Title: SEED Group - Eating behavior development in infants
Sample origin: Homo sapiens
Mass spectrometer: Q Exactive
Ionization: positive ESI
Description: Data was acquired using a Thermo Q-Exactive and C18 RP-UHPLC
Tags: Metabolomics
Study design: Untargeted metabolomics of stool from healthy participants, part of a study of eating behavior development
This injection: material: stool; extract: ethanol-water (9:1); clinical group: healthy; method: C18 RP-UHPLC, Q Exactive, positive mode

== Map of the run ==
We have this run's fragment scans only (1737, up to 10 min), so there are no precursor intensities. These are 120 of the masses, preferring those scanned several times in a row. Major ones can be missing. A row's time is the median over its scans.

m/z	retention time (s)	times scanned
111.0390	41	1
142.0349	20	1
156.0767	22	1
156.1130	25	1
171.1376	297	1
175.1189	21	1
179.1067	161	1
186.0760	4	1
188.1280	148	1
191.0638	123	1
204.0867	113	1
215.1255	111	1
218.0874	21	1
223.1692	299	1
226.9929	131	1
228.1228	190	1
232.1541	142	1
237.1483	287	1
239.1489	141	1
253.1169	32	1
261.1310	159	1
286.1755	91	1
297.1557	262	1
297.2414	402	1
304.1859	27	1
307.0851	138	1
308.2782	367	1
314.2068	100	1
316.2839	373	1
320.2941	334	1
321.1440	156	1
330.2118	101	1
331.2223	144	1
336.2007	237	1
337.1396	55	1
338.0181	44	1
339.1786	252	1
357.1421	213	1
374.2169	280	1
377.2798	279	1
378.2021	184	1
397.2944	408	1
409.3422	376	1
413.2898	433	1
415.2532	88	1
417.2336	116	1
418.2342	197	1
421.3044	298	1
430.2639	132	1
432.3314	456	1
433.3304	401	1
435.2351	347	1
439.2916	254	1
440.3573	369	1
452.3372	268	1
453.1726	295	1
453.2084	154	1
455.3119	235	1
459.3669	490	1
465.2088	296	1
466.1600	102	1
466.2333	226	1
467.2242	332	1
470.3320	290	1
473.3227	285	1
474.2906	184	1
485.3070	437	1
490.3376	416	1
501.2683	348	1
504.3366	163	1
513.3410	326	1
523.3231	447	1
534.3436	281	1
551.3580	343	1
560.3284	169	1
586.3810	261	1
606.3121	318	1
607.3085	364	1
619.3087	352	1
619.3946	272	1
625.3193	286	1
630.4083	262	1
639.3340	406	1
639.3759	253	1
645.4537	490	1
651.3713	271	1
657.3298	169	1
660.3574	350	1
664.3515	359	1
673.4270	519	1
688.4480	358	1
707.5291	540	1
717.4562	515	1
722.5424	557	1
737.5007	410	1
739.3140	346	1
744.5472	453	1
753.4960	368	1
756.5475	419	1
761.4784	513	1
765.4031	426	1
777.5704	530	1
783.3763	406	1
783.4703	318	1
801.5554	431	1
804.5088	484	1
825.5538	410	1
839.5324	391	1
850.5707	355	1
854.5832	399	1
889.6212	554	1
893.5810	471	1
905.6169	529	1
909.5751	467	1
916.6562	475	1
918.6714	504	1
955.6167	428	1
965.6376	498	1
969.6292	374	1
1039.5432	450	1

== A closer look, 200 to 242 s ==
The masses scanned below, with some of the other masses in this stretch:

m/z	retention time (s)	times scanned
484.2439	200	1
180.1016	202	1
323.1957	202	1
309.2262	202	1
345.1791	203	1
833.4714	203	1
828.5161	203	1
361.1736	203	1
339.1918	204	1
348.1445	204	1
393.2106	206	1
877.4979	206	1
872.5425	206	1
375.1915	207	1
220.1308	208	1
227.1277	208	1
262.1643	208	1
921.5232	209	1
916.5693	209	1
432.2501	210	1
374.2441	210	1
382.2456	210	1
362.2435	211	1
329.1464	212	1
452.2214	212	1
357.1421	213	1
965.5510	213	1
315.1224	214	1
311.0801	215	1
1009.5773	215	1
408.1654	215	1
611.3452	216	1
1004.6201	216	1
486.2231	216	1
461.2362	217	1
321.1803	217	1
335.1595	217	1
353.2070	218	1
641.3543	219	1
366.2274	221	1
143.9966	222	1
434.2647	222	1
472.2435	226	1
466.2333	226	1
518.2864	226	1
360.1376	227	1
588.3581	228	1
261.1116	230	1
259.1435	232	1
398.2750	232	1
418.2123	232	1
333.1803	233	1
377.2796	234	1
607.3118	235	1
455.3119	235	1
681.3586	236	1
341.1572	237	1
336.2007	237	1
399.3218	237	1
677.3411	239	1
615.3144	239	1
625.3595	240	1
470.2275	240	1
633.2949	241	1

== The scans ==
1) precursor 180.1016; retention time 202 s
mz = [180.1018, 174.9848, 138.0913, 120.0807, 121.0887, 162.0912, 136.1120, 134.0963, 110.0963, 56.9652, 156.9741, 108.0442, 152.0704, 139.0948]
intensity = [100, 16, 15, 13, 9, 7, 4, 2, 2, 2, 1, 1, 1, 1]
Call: The ion is C10H14NO2+. Confidence 0.99.
Peak assignments:
- m/z 180.1018 precursor
- m/z 162.0912 C10H12NO+ loss of H2O
- m/z 152.0704 C8H10NO2+ loss of C2H4
- m/z 138.0913 C8H12NO+ loss of C2H2O
- m/z 136.1120 C9H14N+ loss of CO2
- m/z 134.0963 C9H12N+ loss of CH2O2
- m/z 121.0887 C8H11N+•
- m/z 120.0807 C8H10N+ loss of C2H4O2
- m/z 110.0963 C7H12N+ loss of C3H2O2
- m/z 108.0442 C6H6NO+ loss of C4H8O

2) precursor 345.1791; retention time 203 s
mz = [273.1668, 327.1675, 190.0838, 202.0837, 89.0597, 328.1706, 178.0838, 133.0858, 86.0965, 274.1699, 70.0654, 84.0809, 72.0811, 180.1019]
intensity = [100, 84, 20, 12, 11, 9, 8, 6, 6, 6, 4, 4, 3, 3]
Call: Small ions: 89.0597 C4H9O2+, 86.0965 C5H12N+.

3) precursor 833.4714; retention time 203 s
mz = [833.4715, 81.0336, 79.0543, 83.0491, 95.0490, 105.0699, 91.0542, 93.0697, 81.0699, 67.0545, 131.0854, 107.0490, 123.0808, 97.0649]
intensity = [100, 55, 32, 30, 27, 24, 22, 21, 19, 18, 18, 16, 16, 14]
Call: Tentatively OCCOCCOCCOCCOCCOCCOCCOCCOCCOCCOCCOCCOCCOCCOCCOCCOCCOCCO (C36H74O19, [M+Na]+). Another ion of the same compound would help confirm this. Confidence 0.64.
Peak assignments:
- m/z 833.4715 precursor
- m/z 131.0854 C10H11+
- m/z 123.0808 C8H11O+
- m/z 107.0490 C7H7O+
- m/z 105.0699 C8H9+
- m/z 97.0649 C6H9O+
- m/z 95.0490 C6H7O+
- m/z 93.0697 C7H9+
- m/z 91.0542 C7H7+
- m/z 83.0491 C5H7O+
- m/z 81.0699 C6H9+
- m/z 81.0336 C5H5O+
- m/z 79.0543 C6H7+
- m/z 67.0545 C5H7+

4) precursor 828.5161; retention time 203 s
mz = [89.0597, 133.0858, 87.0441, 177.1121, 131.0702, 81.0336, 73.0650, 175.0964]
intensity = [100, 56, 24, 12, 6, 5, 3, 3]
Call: Elutes with scan 3, and the two masses fit one molecule, C36H74O19, as [M+Na]+ there and [M+NH4]+ here. Tentatively OCCOCCOCCOCCOCCOCCOCCOCCOCCOCCOCCOCCOCCOCCOCCOCCOCCOCCO (C36H74O19, [M+NH4]+). Confidence 0.70. Class: Organooxygen compounds.
Peak assignments:
- m/z 177.1121 C8H17O4+
- m/z 131.0702 C6H11O3+
- m/z 89.0597 C4H9O2+
- m/z 87.0441 C4H7O2+
- m/z 81.0336 C5H5O+
Candidates for C36H74O19 [M+NH4]+, with the chance of each:
- OCCOCCOCCOCCOCCOCCOCCOCCOCCOCCOCCOCCOCCOCCOCCOCCOCCOCCO 0.70
- other 0.30

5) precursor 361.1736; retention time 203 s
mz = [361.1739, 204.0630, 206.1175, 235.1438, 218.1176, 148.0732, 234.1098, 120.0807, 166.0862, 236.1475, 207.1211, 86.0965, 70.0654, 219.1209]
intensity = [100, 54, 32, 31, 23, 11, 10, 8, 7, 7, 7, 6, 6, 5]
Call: Small ions: 120.0807 C8H10N+, 86.0965 C5H12N+, 70.0654 C4H8N+. Possible markers: 120.0807 (phenylalanine immonium).

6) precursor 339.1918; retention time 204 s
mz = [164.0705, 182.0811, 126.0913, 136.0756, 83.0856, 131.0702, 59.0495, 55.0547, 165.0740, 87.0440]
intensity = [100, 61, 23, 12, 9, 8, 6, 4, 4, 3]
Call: Small ions: 136.0756 C8H10NO+, 131.0702 C6H11O3+, 126.0913 C7H12NO+, 83.0856 C6H11+, 59.0495 C3H7O+. Ranked ion formulas (unconfirmed): C17H27N2O5+ 0.42.

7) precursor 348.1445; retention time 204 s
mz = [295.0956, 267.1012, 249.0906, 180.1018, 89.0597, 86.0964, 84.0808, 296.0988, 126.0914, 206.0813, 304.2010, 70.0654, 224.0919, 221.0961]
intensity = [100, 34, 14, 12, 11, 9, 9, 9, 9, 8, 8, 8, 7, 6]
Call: C18H22NO6+; most likely C18H18O6 as [M+NH4]+. No structure assigned. Confidence 0.93.
Peak assignments:
- m/z 295.0956 C18H15O4+ loss of 2 H2O + NH3
- m/z 267.1012 C17H15O3+
- m/z 249.0906 C17H13O2+
- m/z 224.0919 C11H14NO4+
- m/z 221.0961 C16H13O+
- m/z 206.0813 C11H12NO3+
- m/z 180.1018 C10H14NO2+
- m/z 89.0597 C4H9O2+

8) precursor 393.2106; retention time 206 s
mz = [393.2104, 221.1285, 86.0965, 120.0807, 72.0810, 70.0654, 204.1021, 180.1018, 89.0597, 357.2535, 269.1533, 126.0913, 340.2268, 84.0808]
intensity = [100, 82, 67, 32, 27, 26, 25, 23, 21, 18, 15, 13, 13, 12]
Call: Small ions: 126.0913 C7H12NO+, 120.0807 C8H10N+, 89.0597 C4H9O2+, 86.0965 C5H12N+, 84.0808 C5H10N+, 72.0810 C4H10N+, 70.0654 C4H8N+. Possible markers: 120.0807 (phenylalanine immonium), 89.0597 (polyethylene glycol unit), 86.0965 (leucine or isoleucine immonium).

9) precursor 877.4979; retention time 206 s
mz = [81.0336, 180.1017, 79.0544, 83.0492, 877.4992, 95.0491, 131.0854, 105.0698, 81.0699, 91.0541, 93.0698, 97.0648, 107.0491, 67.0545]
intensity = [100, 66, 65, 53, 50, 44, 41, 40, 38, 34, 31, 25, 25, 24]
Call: C40H77O20+; most likely C20H38O10 as [2M+H]+. No structure assigned. Another ion of the same compound would help confirm this. Confidence 0.72.
Peak assignments:
- m/z 877.4992 precursor
- m/z 131.0854 C10H11+
- m/z 107.0491 C7H7O+
- m/z 105.0698 C8H9+
- m/z 97.0648 C6H9O+
- m/z 95.0491 C6H7O+
- m/z 93.0698 C7H9+
- m/z 91.0541 C7H7+
- m/z 83.0492 C5H7O+
- m/z 81.0699 C6H9+
- m/z 81.0336 C5H5O+
- m/z 79.0544 C6H7+
- m/z 67.0545 C5H7+

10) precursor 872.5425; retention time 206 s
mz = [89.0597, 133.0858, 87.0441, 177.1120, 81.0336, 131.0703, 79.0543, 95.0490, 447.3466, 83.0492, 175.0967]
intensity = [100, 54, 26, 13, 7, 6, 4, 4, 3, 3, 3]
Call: [M+NH4]+ of C38H78O20, probably OCCOCCOCCOCCOCCOCCOCCOCCOCCOCCOCCOCCOCCOCCOCCOCCOCCOCCOCCO. Confidence 0.71. Class: Organooxygen compounds.
Peak assignments:
- m/z 177.1120 C8H17O4+ (*CCOCCOCCOCCO)
- m/z 131.0703 C6H11O3+
- m/z 89.0597 C4H9O2+ (*CCOCCO)
- m/z 87.0441 C4H7O2+
- m/z 81.0336 C5H5O+
- m/z 79.0543 C6H7+
Candidates for C38H78O20 [M+NH4]+, with the chance of each:
- OCCOCCOCCOCCOCCOCCOCCOCCOCCOCCOCCOCCOCCOCCOCCOCCOCCOCCOCCO 0.71
- other 0.29

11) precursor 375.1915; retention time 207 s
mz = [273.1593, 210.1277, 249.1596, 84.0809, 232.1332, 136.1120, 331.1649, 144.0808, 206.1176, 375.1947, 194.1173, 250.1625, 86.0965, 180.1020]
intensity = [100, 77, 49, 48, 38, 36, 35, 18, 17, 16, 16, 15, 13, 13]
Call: C20H27N2O5+; most likely C20H26N2O5 as [M+H]+. No structure assigned. Confidence 0.80.
Peak assignments:
- m/z 375.1947 precursor
- m/z 331.1649 C18H23N2O4+ loss of C2H4O
- m/z 273.1593 C16H21N2O2+
- m/z 249.1596 C14H21N2O2+
- m/z 232.1332 C14H18NO2+
- m/z 210.1277 C15H16N+
- m/z 206.1176 C12H16NO2+
- m/z 194.1173 C11H16NO2+
- m/z 180.1020 C10H14NO2+
- m/z 144.0808 C10H10N+
- m/z 136.1120 C9H14N+
- m/z 86.0965 C5H12N+
- m/z 84.0809 C5H10N+

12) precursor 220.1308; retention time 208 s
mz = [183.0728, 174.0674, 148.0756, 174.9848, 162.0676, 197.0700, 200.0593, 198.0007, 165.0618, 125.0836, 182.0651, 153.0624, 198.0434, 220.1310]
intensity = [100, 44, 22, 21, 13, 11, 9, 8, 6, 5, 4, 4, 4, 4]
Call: Best ion formula, uncertain: C11H19NNaO2+. Another ion of the same compound would help confirm this. Much of the strong signal is not assigned to this ion.

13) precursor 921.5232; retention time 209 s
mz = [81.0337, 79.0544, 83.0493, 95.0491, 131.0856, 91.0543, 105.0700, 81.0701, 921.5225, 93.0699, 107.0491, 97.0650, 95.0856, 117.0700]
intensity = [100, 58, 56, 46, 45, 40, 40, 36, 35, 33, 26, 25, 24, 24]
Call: Tentatively OCCOCCOCCOCCOCCOCCOCCOCCOCCOCCOCCOCCOCCOCCOCCOCCOCCOCCOCCOCCO (C40H82O21, [M+Na]+). A better scan would help confirm this. Confidence 0.60.
Peak assignments:
- m/z 921.5225 precursor
- m/z 131.0856 C10H11+
- m/z 117.0700 C9H9+
- m/z 107.0491 C7H7O+
- m/z 105.0700 C8H9+
- m/z 97.0650 C6H9O+
- m/z 95.0856 C7H11+
- m/z 95.0491 C6H7O+
- m/z 93.0699 C7H9+
- m/z 91.0543 C7H7+
- m/z 83.0493 C5H7O+
- m/z 81.0701 C6H9+
- m/z 81.0337 C5H5O+
- m/z 79.0544 C6H7+
Candidates for C40H82O21 [M+Na]+, with the chance of each:
- OCCOCCOCCOCCOCCOCCOCCOCCOCCOCCOCCOCCOCCOCCOCCOCCOCCOCCOCCOCCO 0.60
- other 0.40

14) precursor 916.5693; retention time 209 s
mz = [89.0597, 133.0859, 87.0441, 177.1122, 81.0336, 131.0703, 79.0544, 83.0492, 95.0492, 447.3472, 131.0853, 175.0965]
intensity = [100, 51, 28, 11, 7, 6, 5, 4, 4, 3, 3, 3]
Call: Comes out with scan 13, and the two masses fit one molecule, C40H82O21, as [M+Na]+ there and [M+NH4]+ here. [M+NH4]+ of C40H82O21, probably OCCOCCOCCOCCOCCOCCOCCOCCOCCOCCOCCOCCOCCOCCOCCOCCOCCOCCOCCOCCO. A better scan would help confirm this. Confidence 0.72.
Peak assignments:
- m/z 177.1122 C8H17O4+ (*CCOCCOCCOCCO)
- m/z 131.0703 C6H11O3+
- m/z 89.0597 C4H9O2+ (*CCOCCO)
- m/z 87.0441 C4H7O2+
- m/z 81.0336 C5H5O+
- m/z 79.0544 C6H7+
Candidates for C40H82O21 [M+NH4]+, with the chance of each:
- OCCOCCOCCOCCOCCOCCOCCOCCOCCOCCOCCOCCOCCOCCOCCOCCOCCOCCOCCOCCO 0.72
- other 0.28

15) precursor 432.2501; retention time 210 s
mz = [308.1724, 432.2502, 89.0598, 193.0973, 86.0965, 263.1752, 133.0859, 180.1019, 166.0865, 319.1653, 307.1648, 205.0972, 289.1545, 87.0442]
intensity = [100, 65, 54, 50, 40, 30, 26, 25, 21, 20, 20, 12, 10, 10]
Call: Small ions: 89.0598 C4H9O2+, 87.0442 C4H7O2+, 86.0965 C5H12N+. Possible markers: 89.0598 (polyethylene glycol unit), 86.0965 (leucine or isoleucine immonium). Ranked ion formulas (unconfirmed): C23H34N3O5+ 0.32.

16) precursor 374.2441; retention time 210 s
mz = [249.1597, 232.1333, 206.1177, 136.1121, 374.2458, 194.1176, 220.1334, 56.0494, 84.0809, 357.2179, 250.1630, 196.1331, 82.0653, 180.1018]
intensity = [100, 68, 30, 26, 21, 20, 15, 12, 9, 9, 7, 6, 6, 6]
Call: C21H32N3O3+; most likely C21H31N3O3 as [M+H]+. No structure assigned. Confidence 0.84.
Peak assignments:
- m/z 374.2458 precursor
- m/z 357.2179 C21H29N2O3+ loss of NH3
- m/z 249.1597 C14H21N2O2+
- m/z 232.1333 C14H18NO2+
- m/z 220.1334 C13H18NO2+
- m/z 206.1177 C12H16NO2+
- m/z 196.1331 C11H18NO2+
- m/z 194.1176 C11H16NO2+
- m/z 180.1018 C10H14NO2+
- m/z 136.1121 C9H14N+
- m/z 84.0809 C5H10N+
- m/z 82.0653 C5H8N+
- m/z 56.0494 C3H6N+

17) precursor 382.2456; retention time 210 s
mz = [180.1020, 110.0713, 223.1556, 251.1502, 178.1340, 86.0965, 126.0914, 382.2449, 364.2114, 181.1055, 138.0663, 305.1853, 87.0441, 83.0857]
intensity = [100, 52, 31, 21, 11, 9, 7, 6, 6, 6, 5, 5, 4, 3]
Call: Best ion formula, uncertain: C18H32N5O4+. A better scan would help confirm this. Confidence 0.67.
Peak assignments:
- m/z 382.2449 precursor
- m/z 305.1853 C17H25N2O3+ loss of CH7N3O
- m/z 251.1502 C12H19N4O2+
- m/z 223.1556 C11H19N4O+
- m/z 180.1020 C10H14NO2+
- m/z 178.1340 C10H16N3+
- m/z 138.0663 C6H8N3O+
- m/z 126.0914 C7H12NO+
- m/z 110.0713 C5H8N3+
- m/z 87.0441 C4H7O2+
- m/z 86.0965 C5H12N+
Candidates for C18H31N5O4 [M+H]+, with the chance of each:
- CC(C)CC(NC(=O)C(CC(C)C)NC(=O)C(N)Cc1cnc[nH]1)C(=O)O 0.10
- CCC(C)C(NC(=O)C(CC(C)C)NC(=O)C(N)Cc1cnc[nH]1)C(=O)O 0.05
- CCC(C)C(NC(=O)C(NC(=O)C(N)Cc1cnc[nH]1)C(C)CC)C(=O)O 0.05
- CCC(C)C(NC(=O)C(N)Cc1cnc[nH]1)C(=O)NC(CC(C)C)C(=O)O 0.04
- other 0.76

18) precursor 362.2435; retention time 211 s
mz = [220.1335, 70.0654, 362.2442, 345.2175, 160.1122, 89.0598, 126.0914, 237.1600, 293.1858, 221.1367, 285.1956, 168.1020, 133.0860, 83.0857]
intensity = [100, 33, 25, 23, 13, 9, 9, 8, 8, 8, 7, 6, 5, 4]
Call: C20H32N3O3+ fits the precursor's mass; [M+H]+ of C20H31N3O3. Structure not assigned.
Peak assignments:
- m/z 362.2442 precursor
- m/z 345.2175 C20H29N2O3+ loss of NH3
- m/z 293.1858 C16H25N2O3+ loss of C4H7N
- m/z 285.1956 C18H25N2O+ loss of C2H7NO2
- m/z 237.1600 C13H21N2O2+
- m/z 220.1335 C13H18NO2+
- m/z 168.1020 C9H14NO2+
- m/z 160.1122 C11H14N+
- m/z 126.0914 C7H12NO+
- m/z 83.0857 C6H11+
- m/z 70.0654 C4H8N+

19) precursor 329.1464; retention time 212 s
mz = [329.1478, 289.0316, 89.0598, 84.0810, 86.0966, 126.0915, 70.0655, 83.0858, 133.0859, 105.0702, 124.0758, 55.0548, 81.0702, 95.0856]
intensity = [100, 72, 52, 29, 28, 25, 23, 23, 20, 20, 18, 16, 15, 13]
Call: The ion is C16H22N2NaO4+. Another ion of the same compound would help confirm this. Confidence 0.90.
Peak assignments:
- m/z 329.1478 precursor
- m/z 126.0915 C7H12NO+
- m/z 124.0758 C7H10NO+
- m/z 105.0702 C8H9+
- m/z 95.0856 C7H11+
- m/z 86.0966 C5H12N+
- m/z 84.0810 C5H10N+
- m/z 83.0858 C6H11+
- m/z 81.0702 C6H9+
- m/z 70.0655 C4H8N+
- m/z 55.0548 C4H7+

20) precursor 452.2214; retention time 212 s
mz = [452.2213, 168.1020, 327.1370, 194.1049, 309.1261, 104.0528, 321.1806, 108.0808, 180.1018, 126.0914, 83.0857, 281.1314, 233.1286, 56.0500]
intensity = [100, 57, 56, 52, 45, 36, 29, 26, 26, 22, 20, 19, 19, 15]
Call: Ranked ion formulas (unconfirmed): C22H34N3O5S+ 0.75. If right, neutral C22H33N3O5S, [M+H]+. Under C22H34N3O5S+: fragment formulas: 327.1370 C15H23N2O4S+, 321.1806 C17H25N2O4+, 309.1261 C15H21N2O3S+, 281.1314 C14H21N2O2S+, 233.1286 C13H17N2O2+, 180.1018 C10H14NO2+, 168.1020 C9H14NO2+, 126.0914 C7H12NO+, 108.0808 C7H10N+, 104.0528 C4H10NS+, 83.0857 C6H11+, 56.0500 C3H6N+.

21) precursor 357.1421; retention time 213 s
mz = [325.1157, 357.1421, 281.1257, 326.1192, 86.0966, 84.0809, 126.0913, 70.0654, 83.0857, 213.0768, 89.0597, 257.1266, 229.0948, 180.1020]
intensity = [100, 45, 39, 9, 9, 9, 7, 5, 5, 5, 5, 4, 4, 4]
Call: Best ion formula, uncertain: C17H22N2NaO5+. Another ion of the same compound would help confirm this. Confidence 0.79.
Peak assignments:
- m/z 357.1421 precursor
- m/z 325.1157 C16H18N2NaO4+ loss of CH4O
- m/z 281.1257 C15H18N2NaO2+ loss of C2H4O3
- m/z 257.1266 C13H18N2NaO2+
- m/z 229.0948 C11H14N2NaO2+
- m/z 126.0913 C7H12NO+
- m/z 86.0966 C5H12N+
- m/z 84.0809 C5H10N+
- m/z 83.0857 C6H11+
- m/z 70.0654 C4H8N+

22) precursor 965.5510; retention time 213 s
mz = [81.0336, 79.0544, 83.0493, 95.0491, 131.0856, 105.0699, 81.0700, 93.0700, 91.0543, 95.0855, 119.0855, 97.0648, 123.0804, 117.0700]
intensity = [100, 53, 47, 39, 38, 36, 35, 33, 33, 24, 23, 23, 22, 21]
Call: Best ion formula, uncertain: C44H85O22+. Another ion of the same compound would help confirm this. Confidence 0.71.
Peak assignments:
- m/z 131.0856 C10H11+
- m/z 123.0804 C8H11O+
- m/z 119.0855 C9H11+
- m/z 117.0700 C9H9+
- m/z 105.0699 C8H9+
- m/z 97.0648 C6H9O+
- m/z 95.0855 C7H11+
- m/z 95.0491 C6H7O+
- m/z 93.0700 C7H9+
- m/z 91.0543 C7H7+
- m/z 83.0493 C5H7O+
- m/z 81.0700 C6H9+
- m/z 81.0336 C5H5O+
- m/z 79.0544 C6H7+

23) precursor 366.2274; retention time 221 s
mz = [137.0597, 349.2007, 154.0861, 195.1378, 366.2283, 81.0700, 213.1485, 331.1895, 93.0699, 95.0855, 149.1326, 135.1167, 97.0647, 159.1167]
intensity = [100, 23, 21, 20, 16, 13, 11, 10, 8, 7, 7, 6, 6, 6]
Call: The ion is C20H32NO5+. Confidence 0.98.
Peak assignments:
- m/z 366.2283 precursor
- m/z 349.2007 C20H29O5+ loss of NH3
- m/z 331.1895 C20H27O4+ loss of H2O + NH3
- m/z 213.1485 C12H21O3+
- m/z 195.1378 C12H19O2+
- m/z 159.1167 C12H15+
- m/z 154.0861 C8H12NO2+
- m/z 149.1326 C11H17+
- m/z 137.0597 C8H9O2+
- m/z 135.1167 C10H15+
- m/z 97.0647 C6H9O+
- m/z 95.0855 C7H11+
- m/z 93.0699 C7H9+
- m/z 81.0700 C6H9+

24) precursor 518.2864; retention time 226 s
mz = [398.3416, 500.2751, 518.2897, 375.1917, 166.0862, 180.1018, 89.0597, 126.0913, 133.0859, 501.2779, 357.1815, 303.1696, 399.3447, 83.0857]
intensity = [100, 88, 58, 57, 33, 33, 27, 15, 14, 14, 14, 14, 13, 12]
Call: Neutral losses: H2O to 500.2751. Small ions: 126.0913 C7H12NO+, 89.0597 C4H9O2+, 83.0857 C6H11+. Possible markers: 89.0597 (polyethylene glycol unit).

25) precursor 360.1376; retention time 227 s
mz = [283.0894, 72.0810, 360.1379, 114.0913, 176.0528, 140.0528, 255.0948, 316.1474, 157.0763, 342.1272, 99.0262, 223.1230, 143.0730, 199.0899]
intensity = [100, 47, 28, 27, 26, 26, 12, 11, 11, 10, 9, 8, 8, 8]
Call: C18H22N3O3S+; most likely C18H21N3O3S as [M+H]+. No structure assigned. Confidence 0.85.
Peak assignments:
- m/z 360.1379 precursor
- m/z 342.1272 C18H20N3O2S+ loss of H2O
- m/z 316.1474 C17H22N3OS+ loss of CO2
- m/z 283.0894 C16H15N2OS+ loss of C2H7NO2
- m/z 255.0948 C15H15N2S+
- m/z 223.1230 C15H15N2+
- m/z 199.0899 C9H15N2OS+
- m/z 176.0528 C10H10NS+
- m/z 157.0763 C10H9N2+
- m/z 140.0528 C7H10NS+
- m/z 114.0913 C6H12NO+
- m/z 99.0262 C5H7S+
- m/z 72.0810 C4H10N+

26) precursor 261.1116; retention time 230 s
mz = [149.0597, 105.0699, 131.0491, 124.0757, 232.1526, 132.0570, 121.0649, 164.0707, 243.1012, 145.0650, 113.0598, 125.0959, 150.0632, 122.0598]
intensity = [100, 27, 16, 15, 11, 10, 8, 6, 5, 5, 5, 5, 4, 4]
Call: The ion is C15H17O4+. Confidence 1.00. Class: Prenol lipids.
Peak assignments:
- m/z 243.1012 C15H15O3+ loss of H2O
- m/z 149.0597 C9H9O2+
- m/z 145.0650 C10H9O+
- m/z 132.0570 C9H8O+•
- m/z 131.0491 C9H7O+
- m/z 125.0959 C8H13O+
- m/z 121.0649 C8H9O+
- m/z 113.0598 C6H9O2+
- m/z 105.0699 C8H9+

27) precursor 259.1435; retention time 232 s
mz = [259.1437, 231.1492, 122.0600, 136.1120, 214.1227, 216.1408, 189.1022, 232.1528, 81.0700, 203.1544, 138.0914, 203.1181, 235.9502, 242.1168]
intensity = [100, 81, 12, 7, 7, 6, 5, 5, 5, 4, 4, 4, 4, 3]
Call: The ion is C15H19N2O2+. Confidence 1.00.
Peak assignments:
- m/z 259.1437 precursor
- m/z 231.1492 C14H19N2O+ loss of CO
- m/z 214.1227 C14H16NO+ loss of CH3NO
- m/z 203.1544 C13H19N2+ loss of C2O2
- m/z 203.1181 C12H15N2O+ loss of C3H4O
- m/z 189.1022 C11H13N2O+ loss of C4H6O
- m/z 138.0914 C8H12NO+
- m/z 136.1120 C9H14N+
- m/z 122.0600 C7H8NO+
- m/z 81.0700 C6H9+

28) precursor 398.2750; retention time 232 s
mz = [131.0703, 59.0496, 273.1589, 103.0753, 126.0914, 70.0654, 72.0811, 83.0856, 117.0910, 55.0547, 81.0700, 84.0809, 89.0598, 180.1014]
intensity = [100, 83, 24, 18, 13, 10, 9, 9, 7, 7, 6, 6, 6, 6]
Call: C18H40NO8+; most likely C18H36O8 as [M+NH4]+. No structure assigned. Confidence 0.93.
Peak assignments:
- m/z 180.1014 C10H14NO2+
- m/z 131.0703 C6H11O3+
- m/z 117.0910 C6H13O2+
- m/z 103.0753 C5H11O2+
- m/z 89.0598 C4H9O2+
- m/z 83.0856 C6H11+
- m/z 81.0700 C6H9+
- m/z 59.0496 C3H7O+
- m/z 55.0547 C4H7+
Candidates for C18H36O8 [M+NH4]+, with the chance of each:
- CC(O)COC(C)COC(C)COC(C)COC(C)COC(C)C(=O)O (in silico) 0.13
- CC(O)COC(C)COC(C)COC(C)C(=O)OC(C)COC(C)CO 0.08
- other 0.79

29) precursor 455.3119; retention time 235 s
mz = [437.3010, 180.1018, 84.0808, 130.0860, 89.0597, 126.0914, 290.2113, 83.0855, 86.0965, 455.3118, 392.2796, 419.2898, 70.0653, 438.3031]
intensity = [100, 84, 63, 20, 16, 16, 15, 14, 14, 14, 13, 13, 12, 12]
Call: The ion is C24H43N2O6+. Confidence 0.99.
Peak assignments:
- m/z 455.3118 precursor
- m/z 437.3010 C24H41N2O5+ loss of H2O
- m/z 419.2898 C24H39N2O4+ loss of 2 H2O
- m/z 392.2796 C23H38NO4+ loss of CH5NO2
- m/z 290.2113 C18H28NO2+
- m/z 180.1018 C10H14NO2+
- m/z 130.0860 C6H12NO2+
- m/z 126.0914 C7H12NO+
- m/z 86.0965 C5H12N+
- m/z 84.0808 C5H10N+
- m/z 83.0855 C6H11+
- m/z 70.0653 C4H8N+

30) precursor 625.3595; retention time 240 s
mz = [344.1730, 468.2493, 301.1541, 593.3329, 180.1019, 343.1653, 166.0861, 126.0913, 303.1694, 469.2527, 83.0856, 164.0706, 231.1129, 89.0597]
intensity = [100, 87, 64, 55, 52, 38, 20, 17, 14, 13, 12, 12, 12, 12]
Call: C34H49N4O7+; most likely C34H48N4O7 as [M+H]+. No structure assigned. Confidence 0.94. Class: Tetrapyrroles and derivatives.
Peak assignments:
- m/z 593.3329 C33H45N4O6+ loss of CH4O
- m/z 468.2493 C26H34N3O5+
- m/z 344.1730 C19H24N2O4+•
- m/z 343.1653 C19H23N2O4+
- m/z 303.1694 C17H23N2O3+
- m/z 301.1541 C17H21N2O3+
- m/z 231.1129 C13H15N2O2+
- m/z 180.1019 C10H14NO2+
- m/z 166.0861 C9H12NO2+
- m/z 164.0706 C9H10NO2+
- m/z 126.0913 C7H12NO+
- m/z 83.0856 C6H11+

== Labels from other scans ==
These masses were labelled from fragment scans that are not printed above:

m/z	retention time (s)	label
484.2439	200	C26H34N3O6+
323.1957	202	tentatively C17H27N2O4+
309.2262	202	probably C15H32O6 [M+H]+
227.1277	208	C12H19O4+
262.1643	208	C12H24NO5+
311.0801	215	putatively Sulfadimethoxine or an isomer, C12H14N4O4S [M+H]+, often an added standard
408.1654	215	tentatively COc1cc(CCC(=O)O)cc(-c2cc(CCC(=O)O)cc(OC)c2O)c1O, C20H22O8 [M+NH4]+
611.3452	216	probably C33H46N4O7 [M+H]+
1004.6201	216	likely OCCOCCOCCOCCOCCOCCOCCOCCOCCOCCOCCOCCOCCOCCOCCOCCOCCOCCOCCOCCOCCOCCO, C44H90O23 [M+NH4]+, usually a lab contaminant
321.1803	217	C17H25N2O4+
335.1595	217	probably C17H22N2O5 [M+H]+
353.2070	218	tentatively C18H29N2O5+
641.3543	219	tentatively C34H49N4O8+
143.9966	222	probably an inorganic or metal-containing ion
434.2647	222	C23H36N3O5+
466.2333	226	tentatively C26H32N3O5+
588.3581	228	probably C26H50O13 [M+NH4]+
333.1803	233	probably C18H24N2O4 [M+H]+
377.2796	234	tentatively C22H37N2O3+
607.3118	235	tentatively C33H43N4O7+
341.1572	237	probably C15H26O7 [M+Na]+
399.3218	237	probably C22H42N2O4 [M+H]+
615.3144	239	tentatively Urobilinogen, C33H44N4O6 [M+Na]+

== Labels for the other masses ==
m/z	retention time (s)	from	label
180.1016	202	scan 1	C10H14NO2+
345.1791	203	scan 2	unknown
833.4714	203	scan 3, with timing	probably [M+Na]+ of the molecule that gives 828.5161 (C36H74O19), usually a lab contaminant
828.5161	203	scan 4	tentatively OCCOCCOCCOCCOCCOCCOCCOCCOCCOCCOCCOCCOCCOCCOCCOCCOCCOCCO, C36H74O19 [M+NH4]+, usually a lab contaminant
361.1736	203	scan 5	unknown
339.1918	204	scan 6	unknown
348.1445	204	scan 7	probably C18H18O6 [M+NH4]+
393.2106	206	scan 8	unknown
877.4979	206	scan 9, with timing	probably C20H38O10 [2M+H]+, though it may just be [M+Na]+ of the molecule that gives 872.5425 (C38H78O20), usually a lab contaminant
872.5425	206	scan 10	likely OCCOCCOCCOCCOCCOCCOCCOCCOCCOCCOCCOCCOCCOCCOCCOCCOCCOCCOCCO, C38H78O20 [M+NH4]+, usually a lab contaminant
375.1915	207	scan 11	probably C20H26N2O5 [M+H]+
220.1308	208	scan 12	tentatively C11H19NNaO2+ (the spectrum may be mixed)
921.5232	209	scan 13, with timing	probably [M+Na]+ of the molecule that gives 916.5693 (C40H82O21), usually a lab contaminant
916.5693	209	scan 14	likely OCCOCCOCCOCCOCCOCCOCCOCCOCCOCCOCCOCCOCCOCCOCCOCCOCCOCCOCCOCCO, C40H82O21 [M+NH4]+, usually a lab contaminant
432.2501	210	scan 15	unknown
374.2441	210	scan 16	probably C21H31N3O3 [M+H]+
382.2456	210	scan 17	tentatively C18H32N5O4+
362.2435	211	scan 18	probably C20H31N3O3 [M+H]+
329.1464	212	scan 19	probably C16H22N2NaO4+
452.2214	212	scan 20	unknown
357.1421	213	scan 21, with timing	probably [M+Na]+ of the molecule that gives 335.1595 (C17H22N2O5)
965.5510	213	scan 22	tentatively C44H85O22+, in a PEG-type series, so probably a contaminant
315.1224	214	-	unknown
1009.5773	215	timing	probably [M+Na]+ of the molecule that gives 1004.6201 (C44H90O23), usually a lab contaminant
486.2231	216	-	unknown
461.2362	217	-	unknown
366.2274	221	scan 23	C20H32NO5+
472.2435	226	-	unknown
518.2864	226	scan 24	unknown
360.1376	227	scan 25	probably C18H21N3O3S [M+H]+
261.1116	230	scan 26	C15H17O4+
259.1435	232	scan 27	C15H19N2O2+
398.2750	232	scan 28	probably C18H36O8 [M+NH4]+
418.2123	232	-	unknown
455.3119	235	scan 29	C24H43N2O6+
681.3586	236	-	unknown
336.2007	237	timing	probably [M+NH4]+ of the molecule that gives 341.1572 (C15H26O7)
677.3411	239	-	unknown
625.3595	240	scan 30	probably C34H48N4O7 [M+H]+
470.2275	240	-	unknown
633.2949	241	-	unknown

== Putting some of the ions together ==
- At 203 s, 2 masses probably come from one molecule, tentatively OCCOCCOCCOCCOCCOCCOCCOCCOCCOCCOCCOCCOCCOCCOCCOCCOCCOCCO (C36H74O19), usually a lab contaminant: 828.5161 [M+NH4]+ and 833.4714 [M+Na]+.
- At 209 s, 2 masses probably come from one molecule, likely OCCOCCOCCOCCOCCOCCOCCOCCOCCOCCOCCOCCOCCOCCOCCOCCOCCOCCOCCOCCO (C40H82O21), usually a lab contaminant: 916.5693 [M+NH4]+ and 921.5232 [M+Na]+.
- At 216 s, 2 masses probably come from one molecule, likely OCCOCCOCCOCCOCCOCCOCCOCCOCCOCCOCCOCCOCCOCCOCCOCCOCCOCCOCCOCCOCCOCCO (C44H90O23), usually a lab contaminant: 1004.6201 [M+NH4]+ and 1009.5773 [M+Na]+.
- At 217 s, 2 masses probably come from one molecule, C17H22N2O5: 335.1595 [M+H]+ and 357.1421 [M+Na]+.
- At 237 s, 2 masses probably come from one molecule, C15H26O7: 341.1572 [M+Na]+ and 336.2007 [M+NH4]+.